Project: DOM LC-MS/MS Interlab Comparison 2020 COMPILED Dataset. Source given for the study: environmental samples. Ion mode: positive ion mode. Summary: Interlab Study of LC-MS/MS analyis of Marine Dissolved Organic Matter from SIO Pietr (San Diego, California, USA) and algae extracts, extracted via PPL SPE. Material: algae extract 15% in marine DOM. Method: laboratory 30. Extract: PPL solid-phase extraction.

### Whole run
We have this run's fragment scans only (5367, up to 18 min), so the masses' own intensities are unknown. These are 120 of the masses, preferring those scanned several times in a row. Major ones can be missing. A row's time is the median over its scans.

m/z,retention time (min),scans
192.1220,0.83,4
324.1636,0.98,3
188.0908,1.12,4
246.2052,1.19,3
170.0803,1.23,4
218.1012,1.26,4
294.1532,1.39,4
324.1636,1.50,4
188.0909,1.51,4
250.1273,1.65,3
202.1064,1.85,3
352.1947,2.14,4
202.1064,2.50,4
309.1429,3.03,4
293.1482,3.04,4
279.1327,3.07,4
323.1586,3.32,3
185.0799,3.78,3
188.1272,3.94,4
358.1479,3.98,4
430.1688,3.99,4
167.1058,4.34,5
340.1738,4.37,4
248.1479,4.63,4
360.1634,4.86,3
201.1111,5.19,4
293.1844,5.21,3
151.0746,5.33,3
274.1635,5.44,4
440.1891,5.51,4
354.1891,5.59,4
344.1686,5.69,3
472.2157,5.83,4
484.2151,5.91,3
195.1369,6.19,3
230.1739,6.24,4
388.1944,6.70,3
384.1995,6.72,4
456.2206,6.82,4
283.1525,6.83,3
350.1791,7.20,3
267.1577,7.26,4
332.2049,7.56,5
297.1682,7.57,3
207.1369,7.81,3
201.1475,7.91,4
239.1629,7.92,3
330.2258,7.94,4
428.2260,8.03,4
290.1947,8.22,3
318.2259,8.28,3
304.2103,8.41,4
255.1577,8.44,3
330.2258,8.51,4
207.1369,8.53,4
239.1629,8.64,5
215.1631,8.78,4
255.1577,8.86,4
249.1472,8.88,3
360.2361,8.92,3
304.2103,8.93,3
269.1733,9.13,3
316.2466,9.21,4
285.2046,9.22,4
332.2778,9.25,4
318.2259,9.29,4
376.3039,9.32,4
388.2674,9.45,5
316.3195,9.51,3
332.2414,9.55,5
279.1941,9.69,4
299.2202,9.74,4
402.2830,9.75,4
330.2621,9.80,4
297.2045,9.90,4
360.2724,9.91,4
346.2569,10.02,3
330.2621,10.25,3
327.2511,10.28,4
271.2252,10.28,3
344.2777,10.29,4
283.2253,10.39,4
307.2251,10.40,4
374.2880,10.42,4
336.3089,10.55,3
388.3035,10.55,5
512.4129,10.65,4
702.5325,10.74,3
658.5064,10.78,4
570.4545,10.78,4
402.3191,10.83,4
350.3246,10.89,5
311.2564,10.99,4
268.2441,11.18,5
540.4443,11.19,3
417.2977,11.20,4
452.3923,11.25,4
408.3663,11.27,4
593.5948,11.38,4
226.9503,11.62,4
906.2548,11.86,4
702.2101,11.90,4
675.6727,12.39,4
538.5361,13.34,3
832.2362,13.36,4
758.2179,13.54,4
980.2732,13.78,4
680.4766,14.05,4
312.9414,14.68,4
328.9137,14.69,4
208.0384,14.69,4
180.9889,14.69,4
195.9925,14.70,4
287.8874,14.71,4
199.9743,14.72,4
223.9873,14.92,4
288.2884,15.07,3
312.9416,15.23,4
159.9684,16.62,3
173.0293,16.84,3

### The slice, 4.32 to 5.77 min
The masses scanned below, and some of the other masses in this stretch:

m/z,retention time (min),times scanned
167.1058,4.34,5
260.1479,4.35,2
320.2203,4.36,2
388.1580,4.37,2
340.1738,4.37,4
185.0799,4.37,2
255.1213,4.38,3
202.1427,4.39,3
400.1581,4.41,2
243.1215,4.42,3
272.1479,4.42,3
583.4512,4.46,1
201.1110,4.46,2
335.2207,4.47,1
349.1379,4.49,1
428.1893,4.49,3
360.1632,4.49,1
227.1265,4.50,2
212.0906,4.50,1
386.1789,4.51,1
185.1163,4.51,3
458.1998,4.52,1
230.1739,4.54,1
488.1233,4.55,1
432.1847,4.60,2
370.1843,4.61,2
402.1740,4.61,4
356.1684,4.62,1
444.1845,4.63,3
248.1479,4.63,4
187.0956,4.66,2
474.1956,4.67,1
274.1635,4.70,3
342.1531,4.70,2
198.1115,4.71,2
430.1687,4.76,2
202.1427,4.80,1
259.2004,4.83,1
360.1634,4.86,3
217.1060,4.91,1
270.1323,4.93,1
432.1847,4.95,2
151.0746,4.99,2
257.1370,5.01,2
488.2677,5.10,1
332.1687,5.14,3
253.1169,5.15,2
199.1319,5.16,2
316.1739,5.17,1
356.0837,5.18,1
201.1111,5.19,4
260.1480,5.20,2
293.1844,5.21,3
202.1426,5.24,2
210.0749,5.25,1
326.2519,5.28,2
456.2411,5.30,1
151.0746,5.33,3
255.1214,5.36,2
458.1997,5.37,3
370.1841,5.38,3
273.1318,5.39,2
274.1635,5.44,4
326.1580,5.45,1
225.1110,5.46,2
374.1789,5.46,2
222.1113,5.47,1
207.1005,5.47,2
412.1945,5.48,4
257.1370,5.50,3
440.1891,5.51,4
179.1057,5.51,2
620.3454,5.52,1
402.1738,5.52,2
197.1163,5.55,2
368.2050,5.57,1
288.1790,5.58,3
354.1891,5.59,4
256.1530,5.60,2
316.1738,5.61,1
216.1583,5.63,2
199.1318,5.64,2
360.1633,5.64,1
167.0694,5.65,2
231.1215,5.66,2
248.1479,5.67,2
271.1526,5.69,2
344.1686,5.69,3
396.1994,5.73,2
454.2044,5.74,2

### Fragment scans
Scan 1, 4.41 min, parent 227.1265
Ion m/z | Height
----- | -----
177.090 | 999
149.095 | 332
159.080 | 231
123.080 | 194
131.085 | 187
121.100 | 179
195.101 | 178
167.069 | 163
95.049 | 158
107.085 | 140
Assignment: C12H19O4+; most likely C12H18O4 as [M+H]+. No structure assigned. Estimated probability 0.84.
Fragment ions: 195.101 = C11H15O3+ (CH4O lost) | 177.090 = C11H13O2+ | 167.069 = C9H11O3+ (C3H8O lost) | 159.080 = C11H11O+ | 149.095 = C10H13O+ (C2H6O3 lost) | 131.085 = C10H11+ | 123.080 = C8H11O+ | 121.100 = C9H13+ | 107.085 = C8H11+ | 95.049 = C6H7O+

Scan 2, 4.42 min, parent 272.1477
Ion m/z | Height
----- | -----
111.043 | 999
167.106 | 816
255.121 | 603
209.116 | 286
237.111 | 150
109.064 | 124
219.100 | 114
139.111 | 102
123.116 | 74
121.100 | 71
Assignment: C13H22NO5+; most likely C13H18O5 as [M+NH4]+. No structure assigned. Estimated probability 0.98.
Fragment ions: 255.121 = C13H19O5+ (NH3 lost) | 237.111 = C13H17O4+ (H2O + NH3 lost) | 219.100 = C13H15O3+ (2 H2O + NH3 lost) | 209.116 = C12H17O3+ (CH5NO2 lost) | 167.106 = C10H15O2+ | 139.111 = C9H15O+ | 123.116 = C9H15+ | 121.100 = C9H13+ | 111.043 = C6H7O2+ | 109.064 = C7H9O+

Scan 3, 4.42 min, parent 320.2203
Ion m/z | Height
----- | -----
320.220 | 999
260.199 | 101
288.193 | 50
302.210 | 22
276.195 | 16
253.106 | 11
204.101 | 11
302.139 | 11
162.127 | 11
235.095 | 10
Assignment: The ion is C19H30NO3+. Estimated probability 0.97.
Fragment ions: 320.220 = C19H30NO3+ (precursor) | 302.210 = C19H28NO2+ (H2O lost) | 288.193 = C18H26NO2+ (CH4O lost) | 276.195 = C17H26NO2+ (C2H4O lost) | 260.199 = C17H26NO+ (C2H4O2 lost) | 204.101 = C12H14NO2+ | 162.127 = C11H16N+

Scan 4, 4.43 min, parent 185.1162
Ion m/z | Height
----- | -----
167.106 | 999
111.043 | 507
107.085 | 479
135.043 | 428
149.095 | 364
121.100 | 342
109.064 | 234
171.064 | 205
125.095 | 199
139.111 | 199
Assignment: The ion is C10H17O3+. Estimated probability 1.00.
Fragment ions: 167.106 = C10H15O2+ (H2O lost) | 149.095 = C10H13O+ (2 H2O lost) | 139.111 = C9H15O+ (CH2O2 lost) | 125.095 = C8H13O+ (C2H4O2 lost) | 121.100 = C9H13+ (CH2O2 + H2O lost) | 111.043 = C6H7O2+ (C4H10O lost) | 109.064 = C7H9O+ (C3H8O2 lost) | 107.085 = C8H11+ (C2H6O3 lost)

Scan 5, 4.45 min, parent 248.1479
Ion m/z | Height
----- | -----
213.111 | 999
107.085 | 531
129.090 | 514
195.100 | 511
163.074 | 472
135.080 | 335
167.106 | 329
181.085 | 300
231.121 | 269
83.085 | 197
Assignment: C11H22NO5+; most likely C11H18O5 as [M+NH4]+. No structure assigned. Estimated probability 0.99.
Fragment ions: 231.121 = C11H19O5+ (NH3 lost) | 213.111 = C11H17O4+ (H2O + NH3 lost) | 195.100 = C11H15O3+ (2 H2O + NH3 lost) | 181.085 = C10H13O3+ | 167.106 = C10H15O2+ | 163.074 = C10H11O2+ | 135.080 = C9H11O+ | 129.090 = C7H13O2+ | 107.085 = C8H11+ | 83.085 = C6H11+

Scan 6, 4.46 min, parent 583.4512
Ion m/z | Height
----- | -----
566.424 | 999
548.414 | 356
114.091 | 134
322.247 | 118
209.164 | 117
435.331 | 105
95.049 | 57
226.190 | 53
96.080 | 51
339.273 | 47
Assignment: C30H59N6O5+; most likely C30H55N5O5 as [M+NH4]+. No structure assigned. Estimated probability 0.70.
Chance of each structure for C30H55N5O5 [M+NH4]+: O=C1CCCCCNC(=O)CCCCCNC(=O)CCCCCNC(=O)CCCCCNC(=O)CCCCCN1: 0.49 | not listed: 0.51
Fragment ions: 566.424 = C30H56N5O5+ (NH3 lost) | 548.414 = C30H54N5O4+ (H2O + NH3 lost) | 435.331 = C24H43N4O3+ | 339.273 = C18H35N4O2+ | 322.247 = C18H32N3O2+ | 226.190 = C12H24N3O+ | 209.164 = C12H21N2O+ | 114.091 = C6H12NO+ | 96.080 = C6H10N+ | 95.049 = C6H7O+

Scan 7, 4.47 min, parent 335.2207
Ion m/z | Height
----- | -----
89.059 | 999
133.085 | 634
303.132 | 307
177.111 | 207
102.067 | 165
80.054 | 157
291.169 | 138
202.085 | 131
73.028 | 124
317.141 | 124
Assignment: C20H31O4+; most likely C20H30O4 as [M+H]+. No structure assigned. Estimated probability 0.76.
Fragment ions: 73.028 = C3H5O2+

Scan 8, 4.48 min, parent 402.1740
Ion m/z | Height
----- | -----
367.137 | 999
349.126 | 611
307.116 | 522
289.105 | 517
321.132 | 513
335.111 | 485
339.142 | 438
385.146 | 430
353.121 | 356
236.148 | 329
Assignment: The ion is C18H28NO9+. Estimated probability 1.00.
Fragment ions: 385.146 = C18H25O9+ (NH3 lost) | 367.137 = C18H23O8+ (H2O + NH3 lost) | 353.121 = C17H21O8+ | 349.126 = C18H21O7+ (2 H2O + NH3 lost) | 339.142 = C17H23O7+ (CH5NO2 lost) | 335.111 = C17H19O7+ | 321.132 = C17H21O6+ | 307.116 = C16H19O6+ | 289.105 = C16H17O5+ | 236.148 = C10H22NO5+

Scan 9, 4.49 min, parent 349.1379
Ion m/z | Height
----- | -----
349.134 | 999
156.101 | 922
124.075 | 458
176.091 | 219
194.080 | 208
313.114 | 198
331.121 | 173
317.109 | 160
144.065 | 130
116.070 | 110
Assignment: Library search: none. Ranked ion formulas (unconfirmed): C17H21N2O6+, score 0.27. By mass alone: 156.101 C8H14NO2+, 144.065 C6H10NO3+, 124.075 C7H10NO+, 116.070 C5H10NO2+.

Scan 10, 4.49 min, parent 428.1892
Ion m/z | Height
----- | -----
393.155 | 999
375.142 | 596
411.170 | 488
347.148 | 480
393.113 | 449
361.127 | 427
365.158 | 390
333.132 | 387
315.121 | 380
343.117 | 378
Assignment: C20H30NO9+; most likely C20H26O9 as [M+NH4]+. No structure assigned. Estimated probability 0.98.
Fragment ions: 375.142 = C20H23O7+ (2 H2O + NH3 lost) | 365.158 = C19H25O7+ (CH5NO2 lost) | 361.127 = C19H21O7+ | 347.148 = C19H23O6+ | 343.117 = C19H19O6+ | 333.132 = C18H21O6+ | 315.121 = C18H19O5+

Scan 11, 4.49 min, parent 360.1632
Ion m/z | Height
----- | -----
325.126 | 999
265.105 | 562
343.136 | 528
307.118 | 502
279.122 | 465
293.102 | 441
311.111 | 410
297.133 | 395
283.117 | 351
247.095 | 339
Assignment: The ion is C16H26NO8+. Estimated probability 1.00.
Fragment ions: 343.136 = C16H23O8+ (NH3 lost) | 325.126 = C16H21O7+ (H2O + NH3 lost) | 311.111 = C15H19O7+ | 297.133 = C15H21O6+ (CH5NO2 lost) | 283.117 = C14H19O6+ (C2H7NO2 lost) | 265.105 = C14H17O5+ | 247.095 = C14H15O4+

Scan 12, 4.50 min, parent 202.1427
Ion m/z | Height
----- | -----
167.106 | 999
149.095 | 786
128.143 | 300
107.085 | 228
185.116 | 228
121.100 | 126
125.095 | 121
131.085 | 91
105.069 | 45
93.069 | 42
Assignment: The ion is C10H20NO3+. Estimated probability 1.00. Class: Lactones.
Fragment ions: 185.116 = C10H17O3+ (NH3 lost) | 167.106 = C10H15O2+ (H2O + NH3 lost) | 149.095 = C10H13O+ (2 H2O + NH3 lost) | 131.085 = C10H11+ | 125.095 = C8H13O+ (C2H7NO2 lost) | 121.100 = C9H13+ | 107.085 = C8H11+ | 105.069 = C8H9+ | 93.069 = C7H9+

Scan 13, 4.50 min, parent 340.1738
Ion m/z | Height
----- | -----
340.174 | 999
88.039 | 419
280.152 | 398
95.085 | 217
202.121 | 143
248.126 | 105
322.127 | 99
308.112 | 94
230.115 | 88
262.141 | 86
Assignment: C17H26NO6+; most likely C17H25NO6 as [M+H]+. No structure assigned. Estimated probability 0.87. Class: Carboxylic acids and derivatives.
Fragment ions: 340.174 = C17H26NO6+ (precursor) | 280.152 = C15H22NO4+ (C2H4O2 lost) | 248.126 = C14H18NO3+ (C3H8O3 lost) | 202.121 = C13H16NO+ | 95.085 = C7H11+ | 88.039 = C3H6NO2+

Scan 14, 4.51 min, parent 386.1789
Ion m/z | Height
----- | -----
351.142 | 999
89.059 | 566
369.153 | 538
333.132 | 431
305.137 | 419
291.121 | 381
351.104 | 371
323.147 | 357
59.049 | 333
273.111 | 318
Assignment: C18H28NO8+; most likely C18H24O8 as [M+NH4]+. No structure assigned. Estimated probability 0.95.
Fragment ions: 369.153 = C18H25O8+ (NH3 lost) | 351.142 = C18H23O7+ (H2O + NH3 lost) | 333.132 = C18H21O6+ (2 H2O + NH3 lost) | 323.147 = C17H23O6+ (CH5NO2 lost) | 305.137 = C17H21O5+ | 291.121 = C16H19O5+ | 273.111 = C16H17O4+ | 89.059 = C4H9O2+ | 59.049 = C3H7O+

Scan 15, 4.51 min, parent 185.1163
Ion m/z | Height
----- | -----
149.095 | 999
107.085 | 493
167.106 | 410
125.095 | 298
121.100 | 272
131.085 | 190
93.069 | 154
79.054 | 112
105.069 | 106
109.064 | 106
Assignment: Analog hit: 3-hydroxy-4-decenoic acid | CCCCCC=CC(O)CC(=O)O | [M+H-H2O]+ | delta +15.9949 | +O. That gives C10H17O3+. The link is tentative.
Fragment ions: 167.106 = C10H15O2+ (H2O lost) | 149.095 = C10H13O+ (2 H2O lost) | 131.085 = C10H11+ (3 H2O lost) | 125.095 = C8H13O+ (C2H4O2 lost) | 109.064 = C7H9O+ (C3H8O2 lost) | 107.085 = C8H11+ (C2H6O3 lost) | 105.069 = C8H9+ | 93.069 = C7H9+ (C3H8O3 lost) | 79.054 = C6H7+

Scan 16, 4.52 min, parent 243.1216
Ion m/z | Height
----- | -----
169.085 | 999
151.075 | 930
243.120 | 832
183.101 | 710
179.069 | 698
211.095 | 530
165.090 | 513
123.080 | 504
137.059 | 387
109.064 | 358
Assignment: C12H19O5+; most likely C12H18O5 as [M+H]+. No structure assigned. Estimated probability 0.93.
Fragment ions: 243.120 = C12H19O5+ (precursor) | 211.095 = C11H15O4+ (CH4O lost) | 183.101 = C10H15O3+ (C2H4O2 lost) | 179.069 = C10H11O3+ | 169.085 = C9H13O3+ (C3H6O2 lost) | 165.090 = C10H13O2+ (C2H6O3 lost) | 151.075 = C9H11O2+ (C3H8O3 lost) | 137.059 = C8H9O2+ | 123.080 = C8H11O+ | 109.064 = C7H9O+

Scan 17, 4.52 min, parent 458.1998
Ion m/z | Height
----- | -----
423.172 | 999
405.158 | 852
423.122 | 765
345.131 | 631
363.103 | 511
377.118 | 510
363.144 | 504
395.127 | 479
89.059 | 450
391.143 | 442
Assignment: The ion is C21H32NO10+. This scan alone may not settle the call.

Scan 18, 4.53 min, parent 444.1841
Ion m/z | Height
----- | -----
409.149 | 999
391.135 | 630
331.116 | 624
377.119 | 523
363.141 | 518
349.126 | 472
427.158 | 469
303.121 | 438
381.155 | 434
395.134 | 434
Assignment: C20H30NO10+; most likely C20H26O10 as [M+NH4]+. No structure assigned. Estimated probability 0.95.
Fragment ions: 427.158 = C20H27O10+ (NH3 lost) | 363.141 = C19H23O7+ | 349.126 = C18H21O7+ | 331.116 = C18H19O6+ | 303.121 = C17H19O5+

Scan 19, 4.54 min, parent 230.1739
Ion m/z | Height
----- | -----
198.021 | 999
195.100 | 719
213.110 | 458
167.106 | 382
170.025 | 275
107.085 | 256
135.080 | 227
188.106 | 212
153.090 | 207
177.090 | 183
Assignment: The ion is C12H24NO3+.

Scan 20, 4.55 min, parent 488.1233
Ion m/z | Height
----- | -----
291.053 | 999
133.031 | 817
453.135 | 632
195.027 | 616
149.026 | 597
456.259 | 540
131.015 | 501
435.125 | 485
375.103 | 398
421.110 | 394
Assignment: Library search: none. Formula: undetermined.

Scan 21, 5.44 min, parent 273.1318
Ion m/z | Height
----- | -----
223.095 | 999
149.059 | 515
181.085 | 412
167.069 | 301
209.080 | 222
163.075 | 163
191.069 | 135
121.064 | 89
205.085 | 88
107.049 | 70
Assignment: C13H21O6+; most likely C13H20O6 as [M+H]+. No structure assigned. Estimated probability 0.98.
Fragment ions: 223.095 = C12H15O4+ | 209.080 = C11H13O4+ | 205.085 = C12H13O3+ | 191.069 = C11H11O3+ | 181.085 = C10H13O3+ (C3H8O3 lost) | 167.069 = C9H11O3+ | 163.075 = C10H11O2+ | 149.059 = C9H9O2+ | 121.064 = C8H9O+ | 107.049 = C7H7O+

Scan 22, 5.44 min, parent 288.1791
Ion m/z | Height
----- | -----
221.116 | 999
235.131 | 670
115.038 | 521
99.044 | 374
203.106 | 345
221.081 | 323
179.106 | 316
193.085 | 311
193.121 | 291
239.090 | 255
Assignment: C14H26NO5+; most likely C14H22O5 as [M+NH4]+. No structure assigned. Estimated probability 0.99.
Fragment ions: 235.131 = C14H19O3+ (2 H2O + NH3 lost) | 221.116 = C13H17O3+ | 203.106 = C13H15O2+ | 193.121 = C12H17O2+ | 193.085 = C11H13O3+ | 179.106 = C11H15O2+ | 115.038 = C5H7O3+ | 99.044 = C5H7O2+

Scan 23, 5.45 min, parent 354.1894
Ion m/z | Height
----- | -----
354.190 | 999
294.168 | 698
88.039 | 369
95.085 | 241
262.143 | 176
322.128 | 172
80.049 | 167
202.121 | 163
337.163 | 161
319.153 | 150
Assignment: The ion is C18H28NO6+. Estimated probability 0.99.
Fragment ions: 354.190 = C18H28NO6+ (precursor) | 337.163 = C18H25O6+ (NH3 lost) | 319.153 = C18H23O5+ (H2O + NH3 lost) | 294.168 = C16H24NO4+ (C2H4O2 lost) | 262.143 = C15H20NO3+ (C3H8O3 lost) | 202.121 = C13H16NO+ | 95.085 = C7H11+ | 88.039 = C3H6NO2+ | 80.049 = C5H6N+

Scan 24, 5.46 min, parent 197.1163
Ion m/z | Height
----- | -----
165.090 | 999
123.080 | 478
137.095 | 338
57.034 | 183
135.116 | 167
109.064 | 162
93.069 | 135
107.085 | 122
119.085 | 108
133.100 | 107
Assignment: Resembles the [M+H]+ spectrum of Methyl jasmonate (CCC=CCC1C(=O)CCC1CC(=O)OC, m/z 225.1485); the precursor differs by -C2H4. That gives C11H16O3 ([M+H]+). The scaffold is a hypothesis.
Fragment ions: 165.090 = C10H13O2+ (CH4O lost) | 137.095 = C9H13O+ (C2H4O2 lost) | 133.100 = C10H13+ (CH2O2 + H2O lost) | 123.080 = C8H11O+ (C3H6O2 lost) | 119.085 = C9H11+ (C2H6O3 lost) | 109.064 = C7H9O+ (C4H8O2 lost) | 107.085 = C8H11+ (C3H6O3 lost) | 93.069 = C7H9+ | 57.034 = C3H5O+

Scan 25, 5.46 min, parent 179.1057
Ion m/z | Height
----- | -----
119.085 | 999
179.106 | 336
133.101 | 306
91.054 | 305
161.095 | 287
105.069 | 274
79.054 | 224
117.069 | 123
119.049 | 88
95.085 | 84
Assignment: The ion is C11H15O2+. Estimated probability 1.00.
Fragment ions: 179.106 = C11H15O2+ (precursor) | 161.095 = C11H13O+ (H2O lost) | 133.101 = C10H13+ (CH2O2 lost) | 119.085 = C9H11+ (C2H4O2 lost) | 119.049 = C8H7O+ (C3H8O lost) | 117.069 = C9H9+ (C2H6O2 lost) | 105.069 = C8H9+ (C3H6O2 lost) | 95.085 = C7H11+ (C4H4O2 lost) | 91.054 = C7H7+ (C4H8O2 lost) | 79.054 = C6H7+

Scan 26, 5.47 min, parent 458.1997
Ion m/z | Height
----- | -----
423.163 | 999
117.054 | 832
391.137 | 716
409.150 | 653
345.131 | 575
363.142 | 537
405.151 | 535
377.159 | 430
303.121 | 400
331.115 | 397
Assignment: C21H32NO10+; most likely C21H28O10 as [M+NH4]+. No structure assigned. Estimated probability 0.95.
Fragment ions: 423.163 = C21H27O9+ (H2O + NH3 lost) | 391.137 = C20H23O8+ | 363.142 = C19H23O7+ | 345.131 = C19H21O6+ | 331.115 = C18H19O6+ | 117.054 = C5H9O3+

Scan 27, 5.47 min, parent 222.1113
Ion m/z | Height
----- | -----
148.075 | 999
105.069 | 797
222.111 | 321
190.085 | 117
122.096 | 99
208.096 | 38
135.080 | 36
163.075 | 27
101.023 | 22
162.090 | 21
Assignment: The ion is C12H16NO3+. Estimated probability 1.00. Class: Fatty Acyls.
Fragment ions: 222.111 = C12H16NO3+ (precursor) | 190.085 = C11H12NO2+ (CH4O lost) | 148.075 = C9H10NO+ (C3H6O2 lost) | 122.096 = C8H12N+ | 105.069 = C8H9+

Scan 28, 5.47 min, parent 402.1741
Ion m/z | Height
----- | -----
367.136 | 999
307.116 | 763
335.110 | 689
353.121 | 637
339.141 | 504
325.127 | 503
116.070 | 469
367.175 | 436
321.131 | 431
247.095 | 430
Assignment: The ion is C18H28NO9+. Estimated probability 1.00.
Fragment ions: 367.136 = C18H23O8+ (H2O + NH3 lost) | 353.121 = C17H21O8+ | 335.110 = C17H19O7+ | 321.131 = C17H21O6+ | 307.116 = C16H19O6+

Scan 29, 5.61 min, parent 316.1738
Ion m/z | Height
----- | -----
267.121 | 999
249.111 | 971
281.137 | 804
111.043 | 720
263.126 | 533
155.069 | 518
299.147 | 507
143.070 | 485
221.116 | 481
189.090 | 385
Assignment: The ion is C15H26NO6+. Estimated probability 1.00.
Fragment ions: 299.147 = C15H23O6+ (NH3 lost) | 281.137 = C15H21O5+ (H2O + NH3 lost) | 267.121 = C14H19O5+ | 263.126 = C15H19O4+ (2 H2O + NH3 lost) | 249.111 = C14H17O4+ | 221.116 = C13H17O3+ | 189.090 = C12H13O2+ | 155.069 = C8H11O3+ | 143.070 = C7H11O3+ | 111.043 = C6H7O2+

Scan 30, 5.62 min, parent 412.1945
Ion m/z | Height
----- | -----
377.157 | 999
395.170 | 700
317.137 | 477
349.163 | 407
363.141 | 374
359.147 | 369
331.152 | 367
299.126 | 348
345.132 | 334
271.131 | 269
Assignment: C20H30NO8+; most likely C20H26O8 as [M+NH4]+. No structure assigned. Estimated probability 0.97.
Fragment ions: 377.157 = C20H25O7+ (H2O + NH3 lost) | 363.141 = C19H23O7+ | 359.147 = C20H23O6+ (2 H2O + NH3 lost) | 349.163 = C19H25O6+ (CH5NO2 lost) | 345.132 = C19H21O6+ | 331.152 = C19H23O5+ | 317.137 = C18H21O5+ | 299.126 = C18H19O4+ | 271.131 = C17H19O3+

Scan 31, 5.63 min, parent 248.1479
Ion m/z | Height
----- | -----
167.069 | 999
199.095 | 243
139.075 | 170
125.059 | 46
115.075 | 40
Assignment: C11H22NO5+; most likely C11H18O5 as [M+NH4]+. No structure assigned. Estimated probability 0.95. Class: Keto acids and derivatives.
Fragment ions: 199.095 = C10H15O4+ | 167.069 = C9H11O3+ | 139.075 = C8H11O2+ | 125.059 = C7H9O2+ | 115.075 = C6H11O2+

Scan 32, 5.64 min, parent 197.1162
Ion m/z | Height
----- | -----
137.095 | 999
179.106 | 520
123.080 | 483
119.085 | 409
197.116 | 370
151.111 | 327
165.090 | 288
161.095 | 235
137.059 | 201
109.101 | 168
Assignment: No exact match. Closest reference: Methyl jasmonate, CCC=CCC1C(=O)CCC1CC(=O)OC ([M+H]+ 225.1485), shifted by -28.0313 (-C2H4). That gives C11H16O3 ([M+H]+). The link is tentative.
Fragment ions: 197.116 = C11H17O3+ (precursor) | 179.106 = C11H15O2+ (H2O lost) | 165.090 = C10H13O2+ (CH4O lost) | 161.095 = C11H13O+ (2 H2O lost) | 151.111 = C10H15O+ (CH2O2 lost) | 137.095 = C9H13O+ (C2H4O2 lost) | 137.059 = C8H9O2+ (C3H8O lost) | 123.080 = C8H11O+ (C3H6O2 lost) | 119.085 = C9H11+ (C2H6O3 lost) | 109.101 = C8H13+ (C3H4O3 lost)

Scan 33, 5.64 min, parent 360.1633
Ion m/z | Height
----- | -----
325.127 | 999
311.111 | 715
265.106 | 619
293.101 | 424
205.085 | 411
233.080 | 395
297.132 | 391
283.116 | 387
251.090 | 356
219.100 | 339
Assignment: C16H26NO8+; most likely C16H22O8 as [M+NH4]+. No structure assigned. Estimated probability 0.99.
Fragment ions: 325.127 = C16H21O7+ (H2O + NH3 lost) | 311.111 = C15H19O7+ | 297.132 = C15H21O6+ (CH5NO2 lost) | 293.101 = C15H17O6+ | 283.116 = C14H19O6+ (C2H7NO2 lost) | 265.106 = C14H17O5+ | 251.090 = C13H15O5+ | 233.080 = C13H13O4+ | 219.100 = C13H15O3+

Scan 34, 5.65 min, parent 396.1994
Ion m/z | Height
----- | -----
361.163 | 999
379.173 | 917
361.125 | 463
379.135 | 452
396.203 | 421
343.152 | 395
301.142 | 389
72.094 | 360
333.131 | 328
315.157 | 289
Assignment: C20H30NO7+; most likely C20H26O7 as [M+NH4]+. No structure assigned. Estimated probability 0.97.
Fragment ions: 396.203 = C20H30NO7+ (precursor) | 379.173 = C20H27O7+ (NH3 lost) | 361.163 = C20H25O6+ (H2O + NH3 lost) | 343.152 = C20H23O5+ (2 H2O + NH3 lost) | 333.131 = C18H21O6+ | 315.157 = C19H23O4+ | 301.142 = C18H21O4+

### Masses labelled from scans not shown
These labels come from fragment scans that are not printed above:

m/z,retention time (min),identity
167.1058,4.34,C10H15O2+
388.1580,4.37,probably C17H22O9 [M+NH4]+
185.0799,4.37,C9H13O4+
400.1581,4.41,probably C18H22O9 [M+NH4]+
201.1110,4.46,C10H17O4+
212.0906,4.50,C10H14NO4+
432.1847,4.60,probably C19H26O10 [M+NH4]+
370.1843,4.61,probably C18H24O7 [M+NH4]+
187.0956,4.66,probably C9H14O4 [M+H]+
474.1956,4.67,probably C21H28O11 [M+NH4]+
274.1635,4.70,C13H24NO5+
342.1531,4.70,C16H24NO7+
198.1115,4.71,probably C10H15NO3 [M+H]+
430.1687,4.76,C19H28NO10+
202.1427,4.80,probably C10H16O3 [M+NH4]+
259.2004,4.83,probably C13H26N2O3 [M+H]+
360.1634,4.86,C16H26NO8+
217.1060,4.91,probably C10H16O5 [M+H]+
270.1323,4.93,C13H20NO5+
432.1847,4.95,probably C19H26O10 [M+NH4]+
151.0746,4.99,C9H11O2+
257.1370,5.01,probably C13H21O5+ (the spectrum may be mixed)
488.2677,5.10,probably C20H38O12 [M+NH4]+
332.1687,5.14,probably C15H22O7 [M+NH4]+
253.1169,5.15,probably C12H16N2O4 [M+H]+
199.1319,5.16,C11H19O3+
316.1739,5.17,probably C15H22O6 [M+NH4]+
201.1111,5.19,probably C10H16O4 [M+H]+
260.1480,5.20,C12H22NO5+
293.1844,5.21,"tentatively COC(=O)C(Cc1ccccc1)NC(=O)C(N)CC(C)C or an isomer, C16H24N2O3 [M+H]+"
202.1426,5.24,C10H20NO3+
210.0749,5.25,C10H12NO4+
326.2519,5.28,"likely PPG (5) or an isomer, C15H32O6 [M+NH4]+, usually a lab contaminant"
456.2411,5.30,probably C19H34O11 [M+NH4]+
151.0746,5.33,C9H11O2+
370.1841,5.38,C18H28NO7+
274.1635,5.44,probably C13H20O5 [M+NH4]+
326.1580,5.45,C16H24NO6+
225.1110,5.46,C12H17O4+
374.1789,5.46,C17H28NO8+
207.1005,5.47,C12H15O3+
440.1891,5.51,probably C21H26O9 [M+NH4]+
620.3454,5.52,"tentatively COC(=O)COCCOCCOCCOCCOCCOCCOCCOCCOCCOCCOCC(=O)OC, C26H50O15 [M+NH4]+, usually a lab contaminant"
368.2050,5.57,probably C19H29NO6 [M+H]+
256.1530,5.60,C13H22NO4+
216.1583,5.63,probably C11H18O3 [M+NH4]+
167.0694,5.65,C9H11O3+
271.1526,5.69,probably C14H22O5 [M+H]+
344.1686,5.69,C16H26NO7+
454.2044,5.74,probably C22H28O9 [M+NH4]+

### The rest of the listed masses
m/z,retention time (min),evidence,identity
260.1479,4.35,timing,probably [M+NH4]+ of the molecule that gives 243.1215 (C12H18O5)
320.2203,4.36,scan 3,C19H30NO3+
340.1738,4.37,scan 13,probably C17H25NO6 [M+H]+
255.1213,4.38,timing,probably [M+H]+ of the molecule that gives 272.1479 (C13H18O5)
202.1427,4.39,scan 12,C10H20NO3+
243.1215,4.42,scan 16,probably C12H18O5 [M+H]+
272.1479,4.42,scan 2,probably C13H18O5 [M+NH4]+
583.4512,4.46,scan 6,probably C30H55N5O5 [M+NH4]+
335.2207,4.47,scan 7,probably C20H30O4 [M+H]+
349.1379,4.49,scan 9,not assigned
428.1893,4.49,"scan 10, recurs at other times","probably C20H26O9 [M+NH4]+ (perhaps background, or a peak's tail)"
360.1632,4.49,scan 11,C16H26NO8+
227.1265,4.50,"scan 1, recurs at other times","probably C12H18O4 [M+H]+ (perhaps background, or a peak's tail)"
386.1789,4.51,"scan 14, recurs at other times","probably C18H24O8 [M+NH4]+ (perhaps background, or a peak's tail)"
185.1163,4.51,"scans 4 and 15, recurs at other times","C10H17O3+ (perhaps background, or a peak's tail)"
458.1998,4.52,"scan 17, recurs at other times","probably C21H32NO10+ (perhaps background, or a peak's tail)"
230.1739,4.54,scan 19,probably C12H24NO3+
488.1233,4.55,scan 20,not assigned
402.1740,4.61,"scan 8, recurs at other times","C18H28NO9+ (perhaps background, or a peak's tail)"
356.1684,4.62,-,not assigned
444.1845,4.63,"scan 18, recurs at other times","probably C20H26O10 [M+NH4]+ (perhaps background, or a peak's tail)"
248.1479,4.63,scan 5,probably C11H18O5 [M+NH4]+
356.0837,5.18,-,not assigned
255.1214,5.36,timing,probably [M+H-H2O]+ of the molecule that gives 273.1318 (C13H20O6)
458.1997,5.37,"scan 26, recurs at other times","probably C21H28O10 [M+NH4]+ (perhaps background, or a peak's tail)"
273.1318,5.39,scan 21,probably C13H20O6 [M+H]+
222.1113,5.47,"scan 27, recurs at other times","C12H16NO3+ (perhaps background, or a peak's tail)"
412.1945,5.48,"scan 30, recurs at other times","probably C20H26O8 [M+NH4]+ (perhaps background, or a peak's tail)"
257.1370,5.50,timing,probably [M+H]+ of the molecule that gives 274.1635 (C13H20O5)
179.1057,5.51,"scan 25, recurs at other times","C11H15O2+ (perhaps background, or a peak's tail)"
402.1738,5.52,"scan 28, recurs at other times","C18H28NO9+ (perhaps background, or a peak's tail)"
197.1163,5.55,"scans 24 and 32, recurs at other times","probably C11H16O3 [M+H]+ (perhaps background, or a peak's tail)"
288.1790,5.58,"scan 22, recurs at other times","probably C14H22O5 [M+NH4]+ (perhaps background, or a peak's tail)"
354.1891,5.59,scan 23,C18H28NO6+
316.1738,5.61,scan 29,C15H26NO6+
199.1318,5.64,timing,probably [M+H]+ of the molecule that gives 216.1583 (C11H18O3)
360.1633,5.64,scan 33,probably C16H22O8 [M+NH4]+
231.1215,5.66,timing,probably [M+H]+ of the molecule that gives 248.1479 (C11H18O5)
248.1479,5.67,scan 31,probably C11H18O5 [M+NH4]+
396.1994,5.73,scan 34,probably C20H26O7 [M+NH4]+

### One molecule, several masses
- At 4.42 min, 2 masses probably come from one molecule, C12H18O5: 243.1215 [M+H]+ and 260.1479 [M+NH4]+.
- At 4.42 min, 2 masses probably come from one molecule, C13H18O5: 272.1479 [M+NH4]+ and 255.1213 [M+H]+.
- At 5.39 min, 2 masses probably come from one molecule, C13H20O6: 273.1318 [M+H]+ and 255.1214 [M+H-H2O]+.
- At 5.44 min, 2 masses probably come from one molecule, C13H20O5: 274.1635 [M+NH4]+ and 257.1370 [M+H]+.
- At 5.63 min, 2 masses probably come from one molecule, C11H18O3: 216.1583 [M+NH4]+ and 199.1318 [M+H]+.
- At 5.67 min, 2 masses probably come from one molecule, C11H18O5: 248.1479 [M+NH4]+ and 231.1215 [M+H]+.